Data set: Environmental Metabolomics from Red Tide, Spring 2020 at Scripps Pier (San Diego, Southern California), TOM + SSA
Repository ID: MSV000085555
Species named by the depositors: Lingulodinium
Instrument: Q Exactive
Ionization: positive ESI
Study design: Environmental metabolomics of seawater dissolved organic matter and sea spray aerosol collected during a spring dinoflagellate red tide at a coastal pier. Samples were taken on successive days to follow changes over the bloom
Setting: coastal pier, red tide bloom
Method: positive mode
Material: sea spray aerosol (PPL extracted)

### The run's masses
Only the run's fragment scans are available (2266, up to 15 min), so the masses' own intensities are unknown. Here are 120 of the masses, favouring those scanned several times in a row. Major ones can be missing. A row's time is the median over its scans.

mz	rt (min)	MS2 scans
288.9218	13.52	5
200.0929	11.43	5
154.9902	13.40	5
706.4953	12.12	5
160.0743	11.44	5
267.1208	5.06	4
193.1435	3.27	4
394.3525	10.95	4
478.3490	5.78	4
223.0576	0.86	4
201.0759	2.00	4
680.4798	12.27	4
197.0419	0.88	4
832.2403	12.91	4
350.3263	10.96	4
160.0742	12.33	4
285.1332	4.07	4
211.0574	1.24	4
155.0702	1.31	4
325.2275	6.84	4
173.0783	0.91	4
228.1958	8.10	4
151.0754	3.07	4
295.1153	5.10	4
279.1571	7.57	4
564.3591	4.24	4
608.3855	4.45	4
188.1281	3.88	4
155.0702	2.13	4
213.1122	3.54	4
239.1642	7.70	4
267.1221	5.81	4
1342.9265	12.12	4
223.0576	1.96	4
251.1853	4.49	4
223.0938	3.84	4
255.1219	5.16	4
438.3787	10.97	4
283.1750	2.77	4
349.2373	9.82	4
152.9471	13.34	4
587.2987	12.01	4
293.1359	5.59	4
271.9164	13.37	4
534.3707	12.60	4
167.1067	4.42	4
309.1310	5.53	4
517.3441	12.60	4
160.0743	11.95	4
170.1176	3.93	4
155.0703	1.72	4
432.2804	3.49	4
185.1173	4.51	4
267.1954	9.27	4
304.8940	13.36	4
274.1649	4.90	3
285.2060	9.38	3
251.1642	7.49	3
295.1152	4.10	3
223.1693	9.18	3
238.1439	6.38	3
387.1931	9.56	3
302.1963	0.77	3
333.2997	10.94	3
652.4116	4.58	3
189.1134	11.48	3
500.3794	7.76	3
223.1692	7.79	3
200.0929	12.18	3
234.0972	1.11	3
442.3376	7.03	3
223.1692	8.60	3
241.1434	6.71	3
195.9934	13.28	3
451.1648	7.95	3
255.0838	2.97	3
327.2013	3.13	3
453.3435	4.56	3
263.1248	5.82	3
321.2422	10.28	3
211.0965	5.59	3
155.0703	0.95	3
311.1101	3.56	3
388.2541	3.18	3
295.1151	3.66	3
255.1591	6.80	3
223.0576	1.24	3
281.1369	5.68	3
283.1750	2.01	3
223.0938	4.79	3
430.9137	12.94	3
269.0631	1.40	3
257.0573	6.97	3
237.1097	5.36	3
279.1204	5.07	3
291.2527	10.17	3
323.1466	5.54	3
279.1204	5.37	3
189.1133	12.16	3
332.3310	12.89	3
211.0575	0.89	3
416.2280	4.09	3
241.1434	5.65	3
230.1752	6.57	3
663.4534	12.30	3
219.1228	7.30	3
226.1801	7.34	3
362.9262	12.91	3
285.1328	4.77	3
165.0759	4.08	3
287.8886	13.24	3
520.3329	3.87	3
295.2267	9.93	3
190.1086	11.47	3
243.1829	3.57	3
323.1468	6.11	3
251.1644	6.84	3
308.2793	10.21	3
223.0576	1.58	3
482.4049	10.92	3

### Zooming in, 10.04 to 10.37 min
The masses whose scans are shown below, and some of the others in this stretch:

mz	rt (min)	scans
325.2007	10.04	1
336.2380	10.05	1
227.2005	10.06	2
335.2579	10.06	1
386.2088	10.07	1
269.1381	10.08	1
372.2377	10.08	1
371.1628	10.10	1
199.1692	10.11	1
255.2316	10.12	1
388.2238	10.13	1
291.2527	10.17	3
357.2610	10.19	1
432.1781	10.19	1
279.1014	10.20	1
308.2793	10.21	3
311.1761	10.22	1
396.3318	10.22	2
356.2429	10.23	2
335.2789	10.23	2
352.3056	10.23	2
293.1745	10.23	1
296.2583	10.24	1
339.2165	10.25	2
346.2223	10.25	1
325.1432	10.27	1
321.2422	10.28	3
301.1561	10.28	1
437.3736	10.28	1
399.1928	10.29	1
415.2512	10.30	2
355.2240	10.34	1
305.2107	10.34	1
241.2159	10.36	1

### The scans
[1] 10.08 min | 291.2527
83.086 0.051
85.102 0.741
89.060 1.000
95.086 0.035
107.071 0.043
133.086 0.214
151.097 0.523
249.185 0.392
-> C16H35O4+; most likely C16H34O4 as [M+H]+. No structure assigned. Estimated probability 0.97.

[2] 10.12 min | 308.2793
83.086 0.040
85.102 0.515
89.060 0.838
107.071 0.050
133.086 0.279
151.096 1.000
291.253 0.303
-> Comes out with scan 1, and together they fit one molecule, C16H34O4, as [M+H]+ there and [M+NH4]+ here. Mass differences fit NH3 to 291.253. Fragment formulas: 151.096 C6H15O4+, 85.102 C6H13+. [M+NH4]+ of C16H34O4; a weak lead is 2-[2-(2-decoxyethoxy)ethoxy]ethanol, CCCCCCCCCCOCCOCCOCCO or something close to it. Estimated probability 0.56. Class: Organooxygen compounds.

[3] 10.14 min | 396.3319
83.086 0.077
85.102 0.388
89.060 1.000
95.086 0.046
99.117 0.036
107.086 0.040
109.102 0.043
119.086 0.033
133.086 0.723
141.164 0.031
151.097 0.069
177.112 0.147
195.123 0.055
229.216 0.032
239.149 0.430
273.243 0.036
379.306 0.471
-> Fragment formulas: 379.306 C20H43O6+, 239.149 C10H23O6+, 133.086 C6H13O3+, 89.060 C4H9O2+. C20H46NO6+; most likely C20H42O6 as [M+NH4]+. No structure assigned. Estimated probability 0.95. Class: Organooxygen compounds.
Chance of each structure for C20H42O6 [M+NH4]+: 2-[2-[2-[2-(2-decoxyethoxy)ethoxy]ethoxy]ethoxy]ethanol, CCCCCCCCCCOCCOCCOCCOCCOCCO: 0.52 | CCCCC(C)CCCCOCCOCCOCCOCCOCCO: 0.06 | CCCCCCC(C)CCOCCOCCOCCOCCOCCO: 0.05 | CC(C)CCCCCCCOCCOCCOCCOCCOCCO: 0.04 | CCCCCC(C)CCCOCCOCCOCCOCCOCCO: 0.04 | something else: 0.29

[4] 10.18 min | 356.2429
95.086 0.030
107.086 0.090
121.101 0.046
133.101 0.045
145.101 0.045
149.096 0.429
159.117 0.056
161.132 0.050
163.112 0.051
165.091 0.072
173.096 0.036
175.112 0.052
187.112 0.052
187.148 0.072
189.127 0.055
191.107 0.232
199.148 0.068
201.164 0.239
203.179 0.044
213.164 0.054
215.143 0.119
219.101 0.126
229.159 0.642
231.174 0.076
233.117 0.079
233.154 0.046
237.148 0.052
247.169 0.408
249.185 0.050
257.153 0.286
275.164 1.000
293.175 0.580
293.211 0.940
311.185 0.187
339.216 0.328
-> Mass differences fit NH3 to 339.216, C2H7N to 311.185. Fragment formulas: 293.175 C17H25O4+, 247.169 C16H23O2+, 229.159 C16H21O+, 149.096 C10H13O+. C19H34NO5+; most likely C19H30O5 as [M+NH4]+. No structure assigned.

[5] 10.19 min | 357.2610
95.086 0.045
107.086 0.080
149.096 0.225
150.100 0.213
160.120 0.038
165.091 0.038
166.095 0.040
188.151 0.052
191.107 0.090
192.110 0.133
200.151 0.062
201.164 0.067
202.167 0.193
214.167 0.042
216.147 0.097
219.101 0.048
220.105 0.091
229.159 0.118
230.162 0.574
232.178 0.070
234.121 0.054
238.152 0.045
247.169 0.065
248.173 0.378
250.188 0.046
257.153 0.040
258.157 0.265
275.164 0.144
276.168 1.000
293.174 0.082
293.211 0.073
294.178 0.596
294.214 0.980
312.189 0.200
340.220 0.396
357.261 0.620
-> Ion formula C18H38NaO5+; adduct and structure open. This ion alone may not settle the call.

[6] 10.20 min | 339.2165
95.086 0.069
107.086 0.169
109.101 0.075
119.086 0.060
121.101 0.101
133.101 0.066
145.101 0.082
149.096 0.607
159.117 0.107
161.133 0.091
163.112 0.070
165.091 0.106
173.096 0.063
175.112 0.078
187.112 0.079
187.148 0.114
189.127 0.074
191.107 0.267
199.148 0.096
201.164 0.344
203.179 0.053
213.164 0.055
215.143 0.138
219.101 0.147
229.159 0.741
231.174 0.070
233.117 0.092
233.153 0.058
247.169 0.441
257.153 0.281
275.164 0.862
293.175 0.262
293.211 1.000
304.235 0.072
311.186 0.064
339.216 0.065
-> Comes out with scan 4, and the two masses fit one molecule, C19H30O5, as [M+NH4]+ there and [M+H]+ here. So this ion is probably C19H31O5+.

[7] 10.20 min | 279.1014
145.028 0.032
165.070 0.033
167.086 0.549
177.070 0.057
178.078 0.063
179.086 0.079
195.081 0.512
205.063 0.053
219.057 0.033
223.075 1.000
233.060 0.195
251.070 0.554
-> Peaks explained: 251.070 C16H11O3+, 233.060 C16H9O2+, 223.075 C15H11O2+, 195.081 C14H11O+, 179.086 C14H11+, 167.086 C13H11+. C18H15O3+; most likely C18H14O3 as [M+H]+. No structure assigned. Estimated probability 0.95.
Chance of each structure for C18H14O3 [M+H]+: 2-ethoxy-3-phenylnaphthalene-1,4-dione, CCOC1=C(c2ccccc2)C(=O)c2ccccc2C1=O: 0.18 | 2-ethoxy-6-phenylnaphthalene-1,4-dione, CCOC1=CC(=O)c2cc(-c3ccccc3)ccc2C1=O: 0.12 | 2-(4-ethoxyphenyl)naphthalene-1,4-dione, CCOc1ccc(C2=CC(=O)c3ccccc3C2=O)cc1: 0.05 | 2-ethoxy-5-phenylnaphthalene-1,4-dione, CCOC1=CC(=O)c2c(cccc2-c2ccccc2)C1=O: 0.03 | something else: 0.62

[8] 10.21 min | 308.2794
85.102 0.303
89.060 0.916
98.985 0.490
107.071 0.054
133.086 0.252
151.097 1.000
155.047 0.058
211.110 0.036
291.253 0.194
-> Comes out with scan 1, and together they fit one molecule, C16H34O4, as [M+H]+ there and [M+NH4]+ here. Mass differences fit NH3 to 291.253. Peaks explained: 291.253 C16H35O4+, 151.097 C6H15O4+, 107.071 C4H11O3+, 85.102 C6H13+. [M+NH4]+ of C16H34O4; a weak lead is 2-[2-(2-decoxyethoxy)ethoxy]ethanol, CCCCCCCCCCOCCOCCOCCO or something close to it. Estimated probability 0.55. Class: Organooxygen compounds.

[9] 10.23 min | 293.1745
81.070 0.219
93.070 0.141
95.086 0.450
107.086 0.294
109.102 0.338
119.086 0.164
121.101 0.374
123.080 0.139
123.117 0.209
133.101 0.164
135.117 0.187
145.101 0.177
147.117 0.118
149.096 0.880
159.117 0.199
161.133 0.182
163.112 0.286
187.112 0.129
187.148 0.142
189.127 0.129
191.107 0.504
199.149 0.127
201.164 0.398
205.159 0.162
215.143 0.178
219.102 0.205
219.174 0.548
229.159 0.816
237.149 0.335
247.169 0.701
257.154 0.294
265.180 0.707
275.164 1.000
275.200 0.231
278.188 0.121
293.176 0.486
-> Peaks explained: 275.164 C17H23O3+, 265.180 C16H25O3+, 229.159 C16H21O+, 149.096 C10H13O+. Ion formula C17H25O4+; adduct and structure open. Estimated probability 0.99.

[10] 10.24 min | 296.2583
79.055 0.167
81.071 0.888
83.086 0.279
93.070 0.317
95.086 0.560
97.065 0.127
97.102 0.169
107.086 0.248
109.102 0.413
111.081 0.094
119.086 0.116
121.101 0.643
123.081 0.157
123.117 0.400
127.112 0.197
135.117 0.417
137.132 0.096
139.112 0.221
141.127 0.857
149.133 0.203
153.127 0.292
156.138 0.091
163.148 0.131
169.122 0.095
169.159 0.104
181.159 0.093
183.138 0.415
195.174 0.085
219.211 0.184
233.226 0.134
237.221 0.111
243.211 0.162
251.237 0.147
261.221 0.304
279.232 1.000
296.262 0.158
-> Peaks explained: 279.232 C18H31O2+, 81.071 C6H9+. Ion formula C18H34NO2+; adduct and structure open. Estimated probability 1.00.

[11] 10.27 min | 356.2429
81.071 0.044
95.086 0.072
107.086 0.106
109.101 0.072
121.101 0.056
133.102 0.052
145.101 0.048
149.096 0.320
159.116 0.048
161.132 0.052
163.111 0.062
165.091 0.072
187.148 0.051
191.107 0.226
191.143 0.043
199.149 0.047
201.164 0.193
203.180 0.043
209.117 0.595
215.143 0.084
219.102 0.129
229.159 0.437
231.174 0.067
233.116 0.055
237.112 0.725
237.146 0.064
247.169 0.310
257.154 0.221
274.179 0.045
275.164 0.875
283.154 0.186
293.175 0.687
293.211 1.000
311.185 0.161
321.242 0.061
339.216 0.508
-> Fragment formulas: 293.211 C18H29O3+, 293.175 C17H25O4+, 275.164 C17H23O3+, 229.159 C16H21O+, 209.117 C12H17O3+, 149.096 C10H13O+. C19H34NO5+; most likely C19H30O5 as [M+NH4]+. No structure assigned. Estimated probability 0.95.

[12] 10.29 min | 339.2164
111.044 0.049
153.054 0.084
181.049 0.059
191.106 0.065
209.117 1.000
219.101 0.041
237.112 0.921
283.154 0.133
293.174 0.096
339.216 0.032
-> Comes out with scan 4, and together they fit one molecule, C19H30O5, as [M+NH4]+ there and [M+H]+ here. So this ion is probably C19H31O5+.

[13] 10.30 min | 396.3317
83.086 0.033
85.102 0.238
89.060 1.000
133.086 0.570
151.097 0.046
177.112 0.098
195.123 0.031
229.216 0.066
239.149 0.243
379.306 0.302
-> Mass differences fit NH3 to 379.306. Assigned product ions: 379.306 C20H43O6+, 239.149 C10H23O6+, 177.112 C8H17O4+, 133.086 C6H13O3+, 89.060 C4H9O2+, 85.102 C6H13+. [M+NH4]+ of C20H42O6; a weak lead is 2-[2-[2-[2-(2-decoxyethoxy)ethoxy]ethoxy]ethoxy]ethanol, CCCCCCCCCCOCCOCCOCCOCCOCCO or something close to it. Estimated probability 0.52. Class: Organooxygen compounds.

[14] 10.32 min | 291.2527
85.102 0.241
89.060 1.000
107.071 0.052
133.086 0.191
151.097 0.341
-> This mass peaks at the same time as that of scan 2, and together they fit one molecule, C16H34O4, as [M+NH4]+ there and [M+H]+ here. The ion is then C16H35O4+.

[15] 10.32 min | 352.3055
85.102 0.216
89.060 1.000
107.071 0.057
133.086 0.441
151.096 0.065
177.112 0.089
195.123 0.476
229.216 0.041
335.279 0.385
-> Assigned ions: 195.123 C8H19O5+, 151.096 C6H15O4+, 85.102 C6H13+. C18H42NO5+; most likely C18H38O5 as [M+NH4]+. No structure assigned. Estimated probability 0.99.
Chance of each structure for C18H38O5 [M+NH4]+: 2-[2-[2-(2-decoxyethoxy)ethoxy]ethoxy]ethanol, CCCCCCCCCCOCCOCCOCCOCCO: 0.37 | 2-[2-[2-[2-(8-methylnonoxy)ethoxy]ethoxy]ethoxy]ethanol, CC(C)CCCCCCCOCCOCCOCCOCCO: 0.05 | something else: 0.58

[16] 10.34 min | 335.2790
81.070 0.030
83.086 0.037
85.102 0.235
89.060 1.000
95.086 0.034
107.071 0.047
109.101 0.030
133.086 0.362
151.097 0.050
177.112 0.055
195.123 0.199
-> Appears at about the same time as scan 15, and the two masses fit one molecule, C18H38O5, as [M+NH4]+ there and [M+H]+ here. The ion is then C18H39O5+.

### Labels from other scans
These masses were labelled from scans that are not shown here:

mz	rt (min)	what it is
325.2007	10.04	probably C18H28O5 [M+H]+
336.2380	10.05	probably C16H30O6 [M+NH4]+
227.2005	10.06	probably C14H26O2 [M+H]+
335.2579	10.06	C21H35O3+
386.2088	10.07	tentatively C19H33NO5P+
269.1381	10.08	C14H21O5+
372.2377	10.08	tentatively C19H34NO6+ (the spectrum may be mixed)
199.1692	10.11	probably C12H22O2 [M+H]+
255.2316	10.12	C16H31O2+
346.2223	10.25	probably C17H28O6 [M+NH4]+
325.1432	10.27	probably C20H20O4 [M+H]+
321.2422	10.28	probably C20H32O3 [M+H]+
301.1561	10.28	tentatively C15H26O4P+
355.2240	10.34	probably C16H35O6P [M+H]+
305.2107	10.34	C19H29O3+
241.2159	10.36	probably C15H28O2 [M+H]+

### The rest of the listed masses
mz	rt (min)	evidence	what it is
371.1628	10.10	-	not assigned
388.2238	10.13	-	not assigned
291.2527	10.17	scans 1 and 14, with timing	probably [M+H]+ of the molecule that gives 308.2793 (tentatively 2-[2-(2-decoxyethoxy)ethoxy]ethanol or an isomer), usually a lab contaminant
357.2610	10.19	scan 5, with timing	probably [M+Na]+ of the molecule that gives 335.2789 (C18H38O5)
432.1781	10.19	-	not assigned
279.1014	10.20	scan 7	probably C18H14O3 [M+H]+
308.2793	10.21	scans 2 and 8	tentatively 2-[2-(2-decoxyethoxy)ethoxy]ethanol or an isomer, C16H34O4 [M+NH4]+, usually a lab contaminant
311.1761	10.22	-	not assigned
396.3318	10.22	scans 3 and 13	tentatively 2-[2-[2-[2-(2-decoxyethoxy)ethoxy]ethoxy]ethoxy]ethanol or an isomer, C20H42O6 [M+NH4]+, usually a lab contaminant
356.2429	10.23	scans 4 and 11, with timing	probably [M+NH4]+ of the molecule that gives 339.2165 (C19H30O5)
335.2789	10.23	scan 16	probably C18H38O5 [M+H]+
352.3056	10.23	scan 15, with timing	probably [M+NH4]+ of the molecule that gives 335.2789 (C18H38O5)
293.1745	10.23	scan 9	C17H25O4+
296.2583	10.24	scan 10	C18H34NO2+
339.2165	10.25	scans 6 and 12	probably C19H30O5 [M+H]+
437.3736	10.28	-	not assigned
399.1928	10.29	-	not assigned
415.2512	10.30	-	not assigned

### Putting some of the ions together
- At 10.21 min, 2 masses probably come from one molecule, tentatively 2-[2-(2-decoxyethoxy)ethoxy]ethanol or an isomer (C16H34O4), usually a lab contaminant: 308.2793 [M+NH4]+ and 291.2527 [M+H]+.
- At 10.23 min, 3 masses probably come from one molecule, C18H38O5: 335.2789 [M+H]+, 357.2610 [M+Na]+ and 352.3056 [M+NH4]+.
- At 10.25 min, 2 masses probably come from one molecule, C19H30O5: 339.2165 [M+H]+ and 356.2429 [M+NH4]+.